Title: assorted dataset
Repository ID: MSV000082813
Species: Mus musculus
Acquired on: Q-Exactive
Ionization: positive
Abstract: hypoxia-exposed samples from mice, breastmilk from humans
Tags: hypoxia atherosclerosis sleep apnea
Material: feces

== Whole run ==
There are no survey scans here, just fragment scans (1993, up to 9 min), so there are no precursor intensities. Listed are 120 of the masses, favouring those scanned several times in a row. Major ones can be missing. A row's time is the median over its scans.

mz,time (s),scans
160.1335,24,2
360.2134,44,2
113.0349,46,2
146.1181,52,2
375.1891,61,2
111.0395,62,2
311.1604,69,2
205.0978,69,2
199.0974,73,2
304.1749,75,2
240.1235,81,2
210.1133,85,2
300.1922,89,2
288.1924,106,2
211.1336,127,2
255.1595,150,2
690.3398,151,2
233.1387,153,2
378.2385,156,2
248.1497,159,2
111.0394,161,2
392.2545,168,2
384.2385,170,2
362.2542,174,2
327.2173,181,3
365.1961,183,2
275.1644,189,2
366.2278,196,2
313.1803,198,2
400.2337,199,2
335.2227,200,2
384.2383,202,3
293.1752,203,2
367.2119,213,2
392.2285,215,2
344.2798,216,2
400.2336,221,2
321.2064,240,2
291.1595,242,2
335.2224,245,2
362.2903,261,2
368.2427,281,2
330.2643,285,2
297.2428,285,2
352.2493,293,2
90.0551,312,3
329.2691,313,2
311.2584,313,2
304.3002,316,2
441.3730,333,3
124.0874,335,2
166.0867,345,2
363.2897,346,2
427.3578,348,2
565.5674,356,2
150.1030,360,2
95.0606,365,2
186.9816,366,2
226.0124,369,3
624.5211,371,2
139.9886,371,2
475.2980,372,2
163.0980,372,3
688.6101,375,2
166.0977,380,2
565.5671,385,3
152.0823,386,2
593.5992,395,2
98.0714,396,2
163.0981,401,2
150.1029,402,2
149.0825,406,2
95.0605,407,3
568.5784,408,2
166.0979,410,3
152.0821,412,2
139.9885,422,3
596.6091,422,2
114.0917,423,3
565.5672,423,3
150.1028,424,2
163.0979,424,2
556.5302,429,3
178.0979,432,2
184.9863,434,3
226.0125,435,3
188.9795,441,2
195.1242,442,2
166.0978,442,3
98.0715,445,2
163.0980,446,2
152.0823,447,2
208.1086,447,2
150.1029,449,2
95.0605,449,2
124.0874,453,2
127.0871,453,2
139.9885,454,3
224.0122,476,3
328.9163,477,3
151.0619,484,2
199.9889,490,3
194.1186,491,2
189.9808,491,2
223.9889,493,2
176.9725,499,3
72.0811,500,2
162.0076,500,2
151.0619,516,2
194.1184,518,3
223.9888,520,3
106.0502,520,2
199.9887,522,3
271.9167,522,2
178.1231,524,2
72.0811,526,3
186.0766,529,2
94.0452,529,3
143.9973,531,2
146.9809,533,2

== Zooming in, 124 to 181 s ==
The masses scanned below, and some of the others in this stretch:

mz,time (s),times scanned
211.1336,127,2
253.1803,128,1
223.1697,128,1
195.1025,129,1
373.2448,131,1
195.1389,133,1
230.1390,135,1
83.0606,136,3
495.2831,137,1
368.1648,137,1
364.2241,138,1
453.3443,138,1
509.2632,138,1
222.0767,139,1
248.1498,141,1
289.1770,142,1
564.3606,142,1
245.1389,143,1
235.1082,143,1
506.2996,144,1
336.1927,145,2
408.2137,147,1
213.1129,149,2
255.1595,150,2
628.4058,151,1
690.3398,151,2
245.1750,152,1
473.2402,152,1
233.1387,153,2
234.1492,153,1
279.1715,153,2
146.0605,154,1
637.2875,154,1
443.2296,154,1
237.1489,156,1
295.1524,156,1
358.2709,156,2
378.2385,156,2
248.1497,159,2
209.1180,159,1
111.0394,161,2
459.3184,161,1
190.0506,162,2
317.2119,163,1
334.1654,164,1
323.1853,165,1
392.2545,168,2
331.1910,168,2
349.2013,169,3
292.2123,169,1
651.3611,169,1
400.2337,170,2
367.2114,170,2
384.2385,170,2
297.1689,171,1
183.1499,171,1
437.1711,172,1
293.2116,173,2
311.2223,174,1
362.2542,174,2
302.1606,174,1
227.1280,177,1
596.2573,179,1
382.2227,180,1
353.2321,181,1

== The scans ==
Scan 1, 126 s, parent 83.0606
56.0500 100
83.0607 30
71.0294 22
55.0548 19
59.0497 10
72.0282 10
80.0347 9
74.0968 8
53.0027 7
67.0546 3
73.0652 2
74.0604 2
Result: Likely formula C4H6N2 ([M+H]+, ion C4H7N2+). Confidence 0.97.
Peak formulas, by exact mass: 83.0607 C4H7N2+ precursor; 56.0500 C3H6N+ (loss of HCN)
Candidates for C4H6N2 [M+H]+, with the chance of each: Fomepizole, Cc1cn[nH]c1 0.32; 4-methylimidazole, Cc1cnc[nH]1 0.06; none of these 0.62

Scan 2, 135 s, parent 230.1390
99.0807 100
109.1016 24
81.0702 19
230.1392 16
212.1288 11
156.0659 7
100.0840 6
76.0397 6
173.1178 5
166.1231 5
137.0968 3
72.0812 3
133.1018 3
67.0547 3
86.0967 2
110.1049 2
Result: Composition C11H20NO4+; not identified further. Confidence 1.00.
Peak formulas, by exact mass: 230.1392 C11H20NO4+ precursor; 212.1288 C11H18NO3+ (loss of H2O); 173.1178 C9H17O3+ (loss of C2H3NO); 166.1231 C10H16NO+ (loss of CH2O2 + H2O); 156.0659 C7H10NO3+ (loss of C4H10O); 109.1016 C8H13+ (loss of C3H7NO4); 99.0807 C6H11O+ (loss of C5H9NO3); 81.0702 C6H9+ (loss of C5H11NO4); 76.0397 C2H6NO2+ (loss of C9H14O2)

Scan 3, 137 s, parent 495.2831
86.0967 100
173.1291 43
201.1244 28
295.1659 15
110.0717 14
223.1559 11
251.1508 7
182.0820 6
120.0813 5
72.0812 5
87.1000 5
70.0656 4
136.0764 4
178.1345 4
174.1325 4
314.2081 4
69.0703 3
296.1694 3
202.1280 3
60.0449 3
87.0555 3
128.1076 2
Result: Likely formula C24H38N4O7 ([M+H]+, ion C24H39N4O7+). Confidence 0.99. Class: Polypeptides.
Peak formulas, by exact mass: 295.1659 C15H23N2O4+; 251.1508 C12H19N4O2+; 223.1559 C11H19N4O+; 201.1244 C9H17N2O3+; 182.0820 C9H12NO3+; 178.1345 C10H16N3+; 173.1291 C8H17N2O2+; 136.0764 C8H10NO+; 120.0813 C8H10N+; 110.0717 C5H8N3+; 86.0967 C5H12N+; 72.0812 C4H10N+; 70.0656 C4H8N+
Candidates for C24H38N4O7 [M+H]+, with the chance of each: CCC(C)C(NC(=O)C(N)CO)C(=O)NC(C(=O)NC(Cc1ccc(O)cc1)C(=O)O)C(C)CC (in silico) 0.06; CCC(C)C(NC(=O)C(N)CO)C(=O)NC(CC(C)C)C(=O)NC(Cc1ccc(O)cc1)C(=O)O (in silico) 0.04; none of these 0.90

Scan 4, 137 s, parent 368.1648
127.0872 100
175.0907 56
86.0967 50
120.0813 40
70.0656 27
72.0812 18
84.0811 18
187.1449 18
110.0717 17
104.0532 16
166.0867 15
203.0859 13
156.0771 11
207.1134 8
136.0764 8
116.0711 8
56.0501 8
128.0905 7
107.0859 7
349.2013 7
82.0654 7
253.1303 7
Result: [M+H]+ of C17H25N3O4S; a weak lead is Ala-Met-Phe, CSCCC(NC(=O)C(C)N)C(=O)NC(Cc1ccccc1)C(=O)O or something close to it. Confidence 0.68.
Peak formulas, by exact mass: 207.1134 C11H15N2O2+ (loss of C6H11NO2S); 187.1449 C9H19N2O2+ (loss of C8H7NO2S); 175.0907 C7H15N2OS+ (loss of C10H11NO3); 166.0867 C9H12NO2+; 156.0771 C6H10N3O2+; 136.0764 C8H10NO+; 127.0872 C6H11N2O+; 120.0813 C8H10N+; 116.0711 C5H10NO2+; 110.0717 C5H8N3+; 107.0859 C8H11+; 104.0532 C4H10NS+; 86.0967 C5H12N+; 84.0811 C5H10N+; 82.0654 C5H8N+; 72.0812 C4H10N+; 70.0656 C4H8N+; 56.0501 C3H6N+

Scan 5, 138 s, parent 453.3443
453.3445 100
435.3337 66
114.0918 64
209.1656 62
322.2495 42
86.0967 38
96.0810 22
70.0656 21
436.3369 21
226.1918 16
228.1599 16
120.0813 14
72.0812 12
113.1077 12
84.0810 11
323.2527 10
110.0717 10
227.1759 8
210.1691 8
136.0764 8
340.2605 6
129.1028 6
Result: Composition C24H45N4O4+; not identified further. Confidence 0.99.
Peak formulas, by exact mass: 453.3445 C24H45N4O4+ precursor; 435.3337 C24H43N4O3+ (loss of H2O); 340.2605 C18H34N3O3+ (loss of C6H11NO); 322.2495 C18H32N3O2+ (loss of C6H13NO2); 228.1599 C12H22NO3+; 227.1759 C12H23N2O2+; 226.1918 C12H24N3O+; 209.1656 C12H21N2O+; 136.0764 C8H10NO+; 129.1028 C6H13N2O+; 120.0813 C8H10N+; 114.0918 C6H12NO+; 113.1077 C6H13N2+; 110.0717 C5H8N3+; 96.0810 C6H10N+; 86.0967 C5H12N+; 84.0810 C5H10N+; 72.0812 C4H10N+; 70.0656 C4H8N+

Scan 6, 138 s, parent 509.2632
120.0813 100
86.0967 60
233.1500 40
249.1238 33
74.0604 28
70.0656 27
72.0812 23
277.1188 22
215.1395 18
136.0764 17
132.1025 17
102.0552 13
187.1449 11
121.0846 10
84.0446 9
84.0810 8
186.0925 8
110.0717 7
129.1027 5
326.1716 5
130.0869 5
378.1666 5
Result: Likely formula C24H36N4O8 ([M+H]+, ion C24H37N4O8+). Confidence 0.95.
Peak formulas, by exact mass: 378.1666 C18H24N3O6+ (loss of C6H13NO2); 326.1716 C15H24N3O5+ (loss of C9H13NO3); 277.1188 C14H17N2O4+; 249.1238 C13H17N2O3+; 233.1500 C10H21N2O4+; 215.1395 C10H19N2O3+; 187.1449 C9H19N2O2+; 186.0925 C12H12NO+; 136.0764 C8H10NO+; 132.1025 C6H14NO2+; 130.0869 C6H12NO2+; 129.1027 C6H13N2O+; 120.0813 C8H10N+; 110.0717 C5H8N3+; 102.0552 C4H8NO2+; 86.0967 C5H12N+; 84.0810 C5H10N+; 84.0446 C4H6NO+; 74.0604 C3H8NO+; 72.0812 C4H10N+; 70.0656 C4H8N+

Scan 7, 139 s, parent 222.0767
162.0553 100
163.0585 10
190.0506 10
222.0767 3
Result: Likely formula C11H11NO4 ([M+H]+, ion C11H12NO4+). Confidence 0.96.
Peak formulas, by exact mass: 222.0767 C11H12NO4+ precursor; 190.0506 C10H8NO3+ (loss of CH4O); 162.0553 C9H8NO2+ (loss of C2H4O2)
Candidates for C11H11NO4 [M+H]+, with the chance of each: Methyl 5-hydroxyoxindole-3-acetate, COC(=O)CC1C(=O)Nc2ccc(O)cc21 0.12; none of these 0.88

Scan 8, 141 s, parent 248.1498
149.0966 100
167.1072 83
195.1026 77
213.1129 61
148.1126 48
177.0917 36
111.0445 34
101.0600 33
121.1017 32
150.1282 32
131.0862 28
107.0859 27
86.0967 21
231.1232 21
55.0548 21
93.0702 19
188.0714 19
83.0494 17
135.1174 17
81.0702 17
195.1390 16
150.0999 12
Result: Composition C11H22NO5+; not identified further. Confidence 1.00.
Peak formulas, by exact mass: 231.1232 C11H19O5+ (loss of NH3); 213.1129 C11H17O4+ (loss of H2O + NH3); 195.1026 C11H15O3+ (loss of 2 H2O + NH3); 177.0917 C11H13O2+; 167.1072 C10H15O2+; 150.1282 C10H16N+; 149.0966 C10H13O+; 135.1174 C10H15+; 131.0862 C10H11+; 111.0445 C6H7O2+; 107.0859 C8H11+; 101.0600 C5H9O2+ (loss of C6H13NO3); 93.0702 C7H9+; 83.0494 C5H7O+ (loss of C6H15NO4); 81.0702 C6H9+ (loss of C5H13NO5); 55.0548 C4H7+ (loss of C7H15NO5)

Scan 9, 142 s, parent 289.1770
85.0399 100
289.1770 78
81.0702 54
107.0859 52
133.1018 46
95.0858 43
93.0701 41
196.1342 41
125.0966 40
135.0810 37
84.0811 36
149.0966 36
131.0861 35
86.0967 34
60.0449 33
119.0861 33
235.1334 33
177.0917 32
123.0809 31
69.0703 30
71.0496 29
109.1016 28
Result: Ion formula probably C13H25N2O5+. This ion alone may not settle the call. Confidence 0.58.
Peak formulas, by exact mass: 289.1770 C13H25N2O5+ precursor; 196.1342 C11H18NO2+ (loss of C2H7NO3); 177.0917 C11H13O2+; 149.0966 C10H13O+; 135.0810 C9H11O+; 131.0861 C10H11+; 125.0966 C8H13O+ (loss of C5H12N2O4); 123.0809 C8H11O+ (loss of C5H14N2O4); 119.0861 C9H11+; 109.1016 C8H13+ (loss of C5H12N2O5); 107.0859 C8H11+ (loss of C5H14N2O5); 95.0858 C7H11+ (loss of C6H14N2O5); 93.0701 C7H9+ (loss of C6H16N2O5); 86.0967 C5H12N+; 85.0399 C3H5N2O+; 84.0811 C5H10N+; 81.0702 C6H9+; 71.0496 C4H7O+; 69.0703 C5H9+; 60.0449 C2H6NO+

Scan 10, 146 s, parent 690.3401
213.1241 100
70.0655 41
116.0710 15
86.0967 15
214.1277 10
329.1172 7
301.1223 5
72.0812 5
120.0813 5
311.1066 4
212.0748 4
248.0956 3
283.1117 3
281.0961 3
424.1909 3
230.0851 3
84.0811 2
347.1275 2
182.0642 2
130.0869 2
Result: Composition C30H52N5O11S+; not identified further. Confidence 0.91.
Peak formulas, by exact mass: 213.1241 C10H17N2O3+; 120.0813 C8H10N+; 116.0710 C5H10NO2+; 86.0967 C5H12N+; 72.0812 C4H10N+; 70.0655 C4H8N+

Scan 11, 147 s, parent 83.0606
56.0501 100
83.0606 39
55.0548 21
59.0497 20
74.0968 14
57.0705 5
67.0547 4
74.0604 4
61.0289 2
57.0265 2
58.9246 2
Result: Composition C4H7N2+; not identified further. Possibly formed in the source. Confidence 0.99.
Peak formulas, by exact mass: 83.0606 C4H7N2+ precursor; 56.0501 C3H6N+ (loss of HCN)

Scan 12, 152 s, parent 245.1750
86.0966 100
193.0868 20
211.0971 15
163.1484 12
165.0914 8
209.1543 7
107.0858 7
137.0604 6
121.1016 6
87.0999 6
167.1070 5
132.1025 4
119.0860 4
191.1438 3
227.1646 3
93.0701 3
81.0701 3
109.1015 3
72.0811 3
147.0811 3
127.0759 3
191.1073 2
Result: Low-mass fragments fit 86.0966 C5H12N+. Often a marker: 86.0966 (leucine or isoleucine immonium); isomers are possible. No formula scored well. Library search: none.

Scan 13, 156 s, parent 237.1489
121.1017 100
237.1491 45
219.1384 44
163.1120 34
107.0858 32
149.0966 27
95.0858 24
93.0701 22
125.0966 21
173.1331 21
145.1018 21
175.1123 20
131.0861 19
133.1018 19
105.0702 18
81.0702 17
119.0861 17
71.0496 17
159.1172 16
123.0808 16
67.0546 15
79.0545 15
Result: Level 3: related to the [M+H-H2O]+ ion of Walleminone, C=C1CC(O)C(O)C(C)C(=O)CC2C1CC2(C)C, with +O -CH2 (+1.9793 Da). 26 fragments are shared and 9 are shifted. Ion formula C14H21O3+. The formula is firmer than the structure.
Peak formulas, by exact mass: 237.1491 C14H21O3+ precursor; 219.1384 C14H19O2+ (loss of H2O); 175.1123 C12H15O+ (loss of C2H6O2); 173.1331 C13H17+ (loss of CH2O2 + H2O); 163.1120 C11H15O+ (loss of C3H6O2); 159.1172 C12H15+ (loss of C2H6O3); 149.0966 C10H13O+ (loss of C4H8O2); 145.1018 C11H13+ (loss of C3H8O3); 131.0861 C10H11+ (loss of C4H10O3); 125.0966 C8H13O+ (loss of C6H8O2); 123.0808 C8H11O+ (loss of C6H10O2); 119.0861 C9H11+ (loss of C5H10O3); 107.0858 C8H11+ (loss of C6H10O3); 105.0702 C8H9+ (loss of C6H12O3); 95.0858 C7H11+ (loss of C7H10O3); 93.0701 C7H9+ (loss of C7H12O3); 81.0702 C6H9+ (loss of C8H12O3); 79.0545 C6H7+ (loss of C8H14O3); 71.0496 C4H7O+ (loss of C10H14O2); 67.0546 C5H7+ (loss of C9H14O3)

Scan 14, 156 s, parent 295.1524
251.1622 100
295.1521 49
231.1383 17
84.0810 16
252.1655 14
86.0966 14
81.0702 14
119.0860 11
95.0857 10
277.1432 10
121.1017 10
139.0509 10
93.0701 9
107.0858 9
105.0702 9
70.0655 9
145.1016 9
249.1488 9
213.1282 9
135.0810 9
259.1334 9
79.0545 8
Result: Neutral losses: CO2 to 251.1622. Low-mass fragments fit 145.1016 C11H13+, 119.0860 C9H11+, 107.0858 C8H11+, 105.0702 C8H9+, 95.0857 C7H11+, 93.0701 C7H9+, 86.0966 C5H12N+, 84.0810 C5H10N+, 81.0702 C6H9+, 79.0545 C6H7+, 70.0655 C4H8N+. Often a marker: 84.0810 (lysine or pipecolate immonium); isomers are possible. No formula scored well. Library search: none.

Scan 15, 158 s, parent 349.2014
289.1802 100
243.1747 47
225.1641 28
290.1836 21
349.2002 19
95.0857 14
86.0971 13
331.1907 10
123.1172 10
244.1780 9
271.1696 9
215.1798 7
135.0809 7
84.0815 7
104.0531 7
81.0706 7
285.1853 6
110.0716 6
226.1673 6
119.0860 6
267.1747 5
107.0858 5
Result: Level 4: C20H29O5+.
Peak formulas, by exact mass: 349.2002 C20H29O5+ precursor; 331.1907 C20H27O4+ (loss of H2O); 289.1802 C18H25O3+ (loss of C2H4O2); 285.1853 C19H25O2+ (loss of CH2O2 + H2O); 271.1696 C18H23O2+ (loss of C2H6O3); 267.1747 C19H23O+; 243.1747 C17H23O+ (loss of C3H6O4); 225.1641 C17H21+ (loss of C3H8O5); 215.1798 C16H23+ (loss of C4H6O5); 135.0809 C9H11O+; 123.1172 C9H15+; 119.0860 C9H11+; 107.0858 C8H11+; 95.0857 C7H11+; 81.0706 C6H9+

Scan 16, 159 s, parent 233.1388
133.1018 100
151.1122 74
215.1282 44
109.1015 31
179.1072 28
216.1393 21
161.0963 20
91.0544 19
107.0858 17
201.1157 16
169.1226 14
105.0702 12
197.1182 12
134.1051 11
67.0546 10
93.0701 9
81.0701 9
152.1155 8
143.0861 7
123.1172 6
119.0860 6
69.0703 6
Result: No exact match. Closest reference: Hydroxysebacic acid, O=C(O)CCCCCCC(O)CC(=O)O ([M+H]+ 219.1227), shifted by +14.0157 (+CH2). 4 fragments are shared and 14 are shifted. Formula C11H20O5, [M+H]+. The formula is firmer than the structure.
Peak formulas, by exact mass: 215.1282 C11H19O4+ (loss of H2O); 197.1182 C11H17O3+ (loss of 2 H2O); 179.1072 C11H15O2+ (loss of 3 H2O); 169.1226 C10H17O2+ (loss of CH2O2 + H2O); 161.0963 C11H13O+; 151.1122 C10H15O+; 123.1172 C9H15+ (loss of C2H6O5); 119.0860 C9H11+; 109.1015 C8H13+ (loss of C3H8O5); 107.0858 C8H11+; 105.0702 C8H9+; 93.0701 C7H9+; 91.0544 C7H7+; 81.0701 C6H9+ (loss of C5H12O5); 67.0546 C5H7+ (loss of C6H14O5)

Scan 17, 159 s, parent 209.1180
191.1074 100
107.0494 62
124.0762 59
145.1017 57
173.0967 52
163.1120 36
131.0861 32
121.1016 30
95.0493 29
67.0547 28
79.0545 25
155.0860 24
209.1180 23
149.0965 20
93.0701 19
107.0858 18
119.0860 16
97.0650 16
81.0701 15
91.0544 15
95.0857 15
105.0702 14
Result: Composition C12H17O3+; not identified further. Confidence 1.00.
Peak formulas, by exact mass: 209.1180 C12H17O3+ precursor; 191.1074 C12H15O2+ (loss of H2O); 173.0967 C12H13O+ (loss of 2 H2O); 163.1120 C11H15O+ (loss of CH2O2); 155.0860 C12H11+ (loss of 3 H2O); 149.0965 C10H13O+ (loss of C2H4O2); 145.1017 C11H13+ (loss of CH2O2 + H2O); 131.0861 C10H11+ (loss of C2H6O3); 119.0860 C9H11+ (loss of C3H6O3); 107.0858 C8H11+ (loss of C4H6O3); 107.0494 C7H7O+ (loss of C5H10O2); 105.0702 C8H9+ (loss of C4H8O3); 97.0650 C6H9O+ (loss of C6H8O2); 95.0857 C7H11+ (loss of C5H6O3); 95.0493 C6H7O+ (loss of C6H10O2); 93.0701 C7H9+ (loss of C5H8O3); 91.0544 C7H7+ (loss of C5H10O3); 81.0701 C6H9+ (loss of C6H8O3); 79.0545 C6H7+ (loss of C6H10O3); 67.0547 C5H7+ (loss of C7H10O3)

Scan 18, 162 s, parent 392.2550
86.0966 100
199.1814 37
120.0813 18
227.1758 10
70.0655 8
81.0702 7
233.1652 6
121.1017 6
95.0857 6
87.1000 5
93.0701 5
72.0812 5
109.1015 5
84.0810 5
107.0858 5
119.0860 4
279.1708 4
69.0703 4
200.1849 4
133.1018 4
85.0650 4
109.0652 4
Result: [M+H]+ of C21H33N3O4; a weak lead is Leu-Leu-Phe, CC(C)CC(N)C(=O)NC(CC(C)C)C(=O)NC(Cc1ccccc1)C(=O)O or something close to it. Confidence 0.52. Class: Polypeptides.
Peak formulas, by exact mass: 279.1708 C15H23N2O3+ (loss of C6H11NO); 233.1652 C14H21N2O+ (loss of C7H13NO3); 227.1758 C12H23N2O2+ (loss of C9H11NO2); 199.1814 C11H23N2O+ (loss of C10H11NO3); 120.0813 C8H10N+; 119.0860 C9H11+; 109.1015 C8H13+; 107.0858 C8H11+; 95.0857 C7H11+; 93.0701 C7H9+; 86.0966 C5H12N+; 84.0810 C5H10N+; 81.0702 C6H9+; 72.0812 C4H10N+; 70.0655 C4H8N+; 69.0703 C5H9+
Candidates for C21H33N3O4 [M+H]+, with the chance of each: Leu-Leu-Phe, CC(C)CC(N)C(=O)NC(CC(C)C)C(=O)NC(Cc1ccccc1)C(=O)O 0.20; Ile-Leu-Phe, CCC(C)C(N)C(=O)NC(CC(C)C)C(=O)NC(Cc1ccccc1)C(=O)O 0.05; Leu-Ile-Phe, CCC(C)C(NC(=O)C(N)CC(C)C)C(=O)NC(Cc1ccccc1)C(=O)O 0.05; Ile-Ile-Phe, CCC(C)C(N)C(=O)NC(C(=O)NC(Cc1ccccc1)C(=O)O)C(C)CC 0.04; none of these 0.66

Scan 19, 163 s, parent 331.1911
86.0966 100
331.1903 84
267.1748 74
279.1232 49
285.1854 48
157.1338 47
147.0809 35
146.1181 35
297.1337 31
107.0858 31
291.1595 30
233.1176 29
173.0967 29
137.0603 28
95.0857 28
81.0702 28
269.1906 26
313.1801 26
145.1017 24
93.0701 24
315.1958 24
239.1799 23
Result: Neutral losses: H2O to 313.1801, CH2O2 to 285.1854, CH2O2 + H2O to 267.1748. Low-mass fragments fit 157.1338 C8H17N2O+, 146.1181 C7H16NO2+, 145.1017 C11H13+, 137.0603 C8H9O2+, 107.0858 C8H11+, 95.0857 C7H11+, 93.0701 C7H9+, 86.0966 C5H12N+, 81.0702 C6H9+. Often a marker: 86.0966 (leucine or isoleucine immonium); isomers are possible. No formula scored well. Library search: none.

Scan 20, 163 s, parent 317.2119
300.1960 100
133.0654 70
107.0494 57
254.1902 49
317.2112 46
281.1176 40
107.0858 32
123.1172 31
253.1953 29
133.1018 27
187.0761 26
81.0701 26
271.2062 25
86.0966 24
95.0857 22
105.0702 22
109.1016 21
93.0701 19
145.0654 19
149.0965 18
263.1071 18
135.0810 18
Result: Neutral losses: CH2O2 to 271.2062, CH2O2 + H2O to 253.1953. Low-mass fragments fit 149.0965 C10H13O+, 135.0810 C9H11O+, 123.1172 C9H15+, 109.1016 C8H13+, 107.0858 C8H11+, 107.0494 C7H7O+, 105.0702 C8H9+, 95.0857 C7H11+, 93.0701 C7H9+, 86.0966 C5H12N+, 81.0701 C6H9+. Often a marker: 86.0966 (leucine or isoleucine immonium); isomers are possible. No formula scored well. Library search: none.

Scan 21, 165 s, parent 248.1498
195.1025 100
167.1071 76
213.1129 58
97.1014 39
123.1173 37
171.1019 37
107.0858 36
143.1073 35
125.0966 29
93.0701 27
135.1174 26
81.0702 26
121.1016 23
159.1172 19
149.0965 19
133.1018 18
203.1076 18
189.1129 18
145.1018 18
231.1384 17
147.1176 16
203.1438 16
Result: Ion formula probably C11H22NO5+. Confidence 0.87.
Peak formulas, by exact mass: 213.1129 C11H17O4+ (loss of H2O + NH3); 195.1025 C11H15O3+ (loss of 2 H2O + NH3); 189.1129 C9H17O4+ (loss of C2H5NO); 171.1019 C9H15O3+ (loss of C2H7NO2); 167.1071 C10H15O2+; 149.0965 C10H13O+; 143.1073 C8H15O2+ (loss of C3H7NO3); 135.1174 C10H15+; 125.0966 C8H13O+ (loss of C3H9NO4); 123.1173 C9H15+ (loss of C2H7NO5); 107.0858 C8H11+; 97.1014 C7H13+ (loss of C4H9NO5); 93.0701 C7H9+; 81.0702 C6H9+ (loss of C5H13NO5)

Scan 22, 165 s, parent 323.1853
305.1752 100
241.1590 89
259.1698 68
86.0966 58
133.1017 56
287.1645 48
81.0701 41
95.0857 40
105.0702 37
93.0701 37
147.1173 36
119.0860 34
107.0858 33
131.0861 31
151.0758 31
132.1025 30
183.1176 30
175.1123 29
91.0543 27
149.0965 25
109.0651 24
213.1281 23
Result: Neutral losses: H2O to 305.1752, 2 H2O to 287.1645, CH2O2 + H2O to 259.1698. Low-mass fragments fit 149.0965 C10H13O+, 147.1173 C11H15+, 132.1025 C6H14NO2+, 131.0861 C10H11+, 119.0860 C9H11+, 109.0651 C7H9O+, 107.0858 C8H11+, 105.0702 C8H9+, 95.0857 C7H11+, 93.0701 C7H9+, 91.0543 C7H7+, 86.0966 C5H12N+, 81.0701 C6H9+. Often a marker: 91.0543 (benzyl or tropylium), 86.0966 (leucine or isoleucine immonium); isomers are possible. No formula scored well. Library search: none.

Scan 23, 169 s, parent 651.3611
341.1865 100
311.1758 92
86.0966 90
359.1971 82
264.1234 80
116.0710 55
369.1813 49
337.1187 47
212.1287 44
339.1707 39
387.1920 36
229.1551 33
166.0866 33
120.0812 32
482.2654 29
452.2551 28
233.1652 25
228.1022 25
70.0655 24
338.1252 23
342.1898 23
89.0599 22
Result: Ion formula probably C32H51N4O10+. Confidence 0.64.
Peak formulas, by exact mass: 482.2654 C24H38N2O8+•; 387.1920 C21H27N2O5+; 369.1813 C21H25N2O4+; 359.1971 C20H27N2O4+; 341.1865 C20H25N2O3+; 339.1707 C20H23N2O3+; 338.1252 C16H20NO7+; 337.1187 C19H17N2O4+; 311.1758 C19H23N2O2+; 264.1234 C14H18NO4+; 233.1652 C14H21N2O+; 229.1551 C11H21N2O3+; 228.1022 C14H14NO2+; 212.1287 C11H18NO3+; 166.0866 C9H12NO2+; 120.0812 C8H10N+; 116.0710 C5H10NO2+; 89.0599 C4H9O2+; 86.0966 C5H12N+; 70.0655 C4H8N+

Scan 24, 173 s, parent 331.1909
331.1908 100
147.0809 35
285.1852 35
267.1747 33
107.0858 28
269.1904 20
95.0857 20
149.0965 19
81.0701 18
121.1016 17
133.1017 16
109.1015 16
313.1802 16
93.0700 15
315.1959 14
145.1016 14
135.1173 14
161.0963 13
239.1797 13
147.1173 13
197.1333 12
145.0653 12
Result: Composition C20H27O4+; not identified further. Confidence 1.00.
Peak formulas, by exact mass: 331.1908 C20H27O4+ precursor; 313.1802 C20H25O3+ (loss of H2O); 285.1852 C19H25O2+ (loss of CH2O2); 269.1904 C19H25O+ (loss of CH2O3); 267.1747 C19H23O+ (loss of CH2O2 + H2O); 239.1797 C18H23+ (loss of C2H4O4); 197.1333 C15H17+ (loss of C5H10O4); 161.0963 C11H13O+ (loss of C9H14O3); 149.0965 C10H13O+ (loss of C10H14O3); 147.1173 C11H15+ (loss of C9H12O4); 147.0809 C10H11O+ (loss of C10H16O3); 145.1016 C11H13+ (loss of C9H14O4); 145.0653 C10H9O+ (loss of C10H18O3); 135.1173 C10H15+ (loss of C10H12O4); 109.1015 C8H13+; 107.0858 C8H11+; 95.0857 C7H11+; 93.0700 C7H9+; 81.0701 C6H9+

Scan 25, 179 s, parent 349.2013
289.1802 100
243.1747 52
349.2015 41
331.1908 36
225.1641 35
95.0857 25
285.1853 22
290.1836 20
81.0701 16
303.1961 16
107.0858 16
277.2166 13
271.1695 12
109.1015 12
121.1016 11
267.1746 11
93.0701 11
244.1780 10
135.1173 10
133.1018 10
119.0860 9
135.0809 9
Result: Composition C20H29O5+; not identified further. Confidence 1.00.
Peak formulas, by exact mass: 349.2015 C20H29O5+ precursor; 331.1908 C20H27O4+ (loss of H2O); 303.1961 C19H27O3+ (loss of CH2O2); 289.1802 C18H25O3+ (loss of C2H4O2); 285.1853 C19H25O2+ (loss of CH2O2 + H2O); 277.2166 C18H29O2+ (loss of C2O3); 271.1695 C18H23O2+ (loss of C2H6O3); 267.1746 C19H23O+; 243.1747 C17H23O+ (loss of C3H6O4); 225.1641 C17H21+ (loss of C3H8O5); 135.1173 C10H15+; 135.0809 C9H11O+; 119.0860 C9H11+; 109.1015 C8H13+; 107.0858 C8H11+; 95.0857 C7H11+; 93.0701 C7H9+; 81.0701 C6H9+

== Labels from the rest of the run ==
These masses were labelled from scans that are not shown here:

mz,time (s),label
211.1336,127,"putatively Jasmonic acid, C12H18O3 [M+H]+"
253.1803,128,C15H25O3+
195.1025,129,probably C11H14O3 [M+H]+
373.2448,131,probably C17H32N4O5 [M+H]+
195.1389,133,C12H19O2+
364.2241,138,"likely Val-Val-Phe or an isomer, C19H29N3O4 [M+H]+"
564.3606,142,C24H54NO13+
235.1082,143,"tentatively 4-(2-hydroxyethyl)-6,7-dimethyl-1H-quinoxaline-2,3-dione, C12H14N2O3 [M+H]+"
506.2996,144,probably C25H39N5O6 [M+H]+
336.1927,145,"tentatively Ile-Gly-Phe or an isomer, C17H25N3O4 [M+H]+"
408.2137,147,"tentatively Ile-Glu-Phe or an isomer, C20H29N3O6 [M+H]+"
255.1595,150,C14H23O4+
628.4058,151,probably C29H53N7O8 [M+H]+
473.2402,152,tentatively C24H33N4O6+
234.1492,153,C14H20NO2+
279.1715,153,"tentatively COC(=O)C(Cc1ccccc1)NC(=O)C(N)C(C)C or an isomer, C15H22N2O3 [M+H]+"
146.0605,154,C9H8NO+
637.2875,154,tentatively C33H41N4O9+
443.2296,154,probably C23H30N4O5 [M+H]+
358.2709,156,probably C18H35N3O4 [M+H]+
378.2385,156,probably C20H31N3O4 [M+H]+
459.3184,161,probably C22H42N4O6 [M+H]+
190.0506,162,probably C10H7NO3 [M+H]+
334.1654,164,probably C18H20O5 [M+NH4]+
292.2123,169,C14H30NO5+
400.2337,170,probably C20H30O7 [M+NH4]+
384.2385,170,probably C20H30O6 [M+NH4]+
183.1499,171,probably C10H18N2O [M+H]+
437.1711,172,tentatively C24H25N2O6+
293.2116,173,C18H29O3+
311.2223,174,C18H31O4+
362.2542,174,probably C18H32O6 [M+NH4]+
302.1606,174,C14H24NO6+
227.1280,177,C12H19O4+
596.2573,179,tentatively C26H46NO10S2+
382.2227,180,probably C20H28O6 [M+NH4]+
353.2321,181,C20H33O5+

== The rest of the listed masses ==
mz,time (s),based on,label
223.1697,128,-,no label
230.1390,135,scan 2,C11H20NO4+
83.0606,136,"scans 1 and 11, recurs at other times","probably C4H6N2 [M+H]+ (perhaps background, or a peak's tail)"
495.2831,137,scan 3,probably C24H38N4O7 [M+H]+
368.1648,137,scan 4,"tentatively Ala-Met-Phe or an isomer, C17H25N3O4S [M+H]+"
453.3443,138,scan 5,C24H45N4O4+
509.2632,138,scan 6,probably C24H36N4O8 [M+H]+
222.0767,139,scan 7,probably C11H11NO4 [M+H]+
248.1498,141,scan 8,C11H22NO5+
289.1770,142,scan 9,tentatively C13H25N2O5+
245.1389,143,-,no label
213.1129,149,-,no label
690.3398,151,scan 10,C30H52N5O11S+
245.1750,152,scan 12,no label
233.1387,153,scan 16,probably C11H20O5 [M+H]+
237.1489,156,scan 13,C14H21O3+
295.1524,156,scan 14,no label
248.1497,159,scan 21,tentatively C11H22NO5+
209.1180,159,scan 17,C12H17O3+
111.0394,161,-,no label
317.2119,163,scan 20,no label
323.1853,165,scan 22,no label
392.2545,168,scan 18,"tentatively Leu-Leu-Phe or an isomer, C21H33N3O4 [M+H]+"
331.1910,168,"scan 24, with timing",probably [M+H-2H2O]+ of the molecule that gives 384.2385 (C20H30O6)
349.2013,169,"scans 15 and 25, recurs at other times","C20H29O5+ (perhaps background, or a peak's tail)"
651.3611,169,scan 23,tentatively C32H51N4O10+
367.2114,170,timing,probably [M+H]+ of the molecule that gives 384.2385 (C20H30O6)
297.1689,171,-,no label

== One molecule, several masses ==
- At 170 s, 3 masses probably come from one molecule, C20H30O6: 384.2385 [M+NH4]+, 367.2114 [M+H]+ and 331.1910 [M+H-2H2O]+.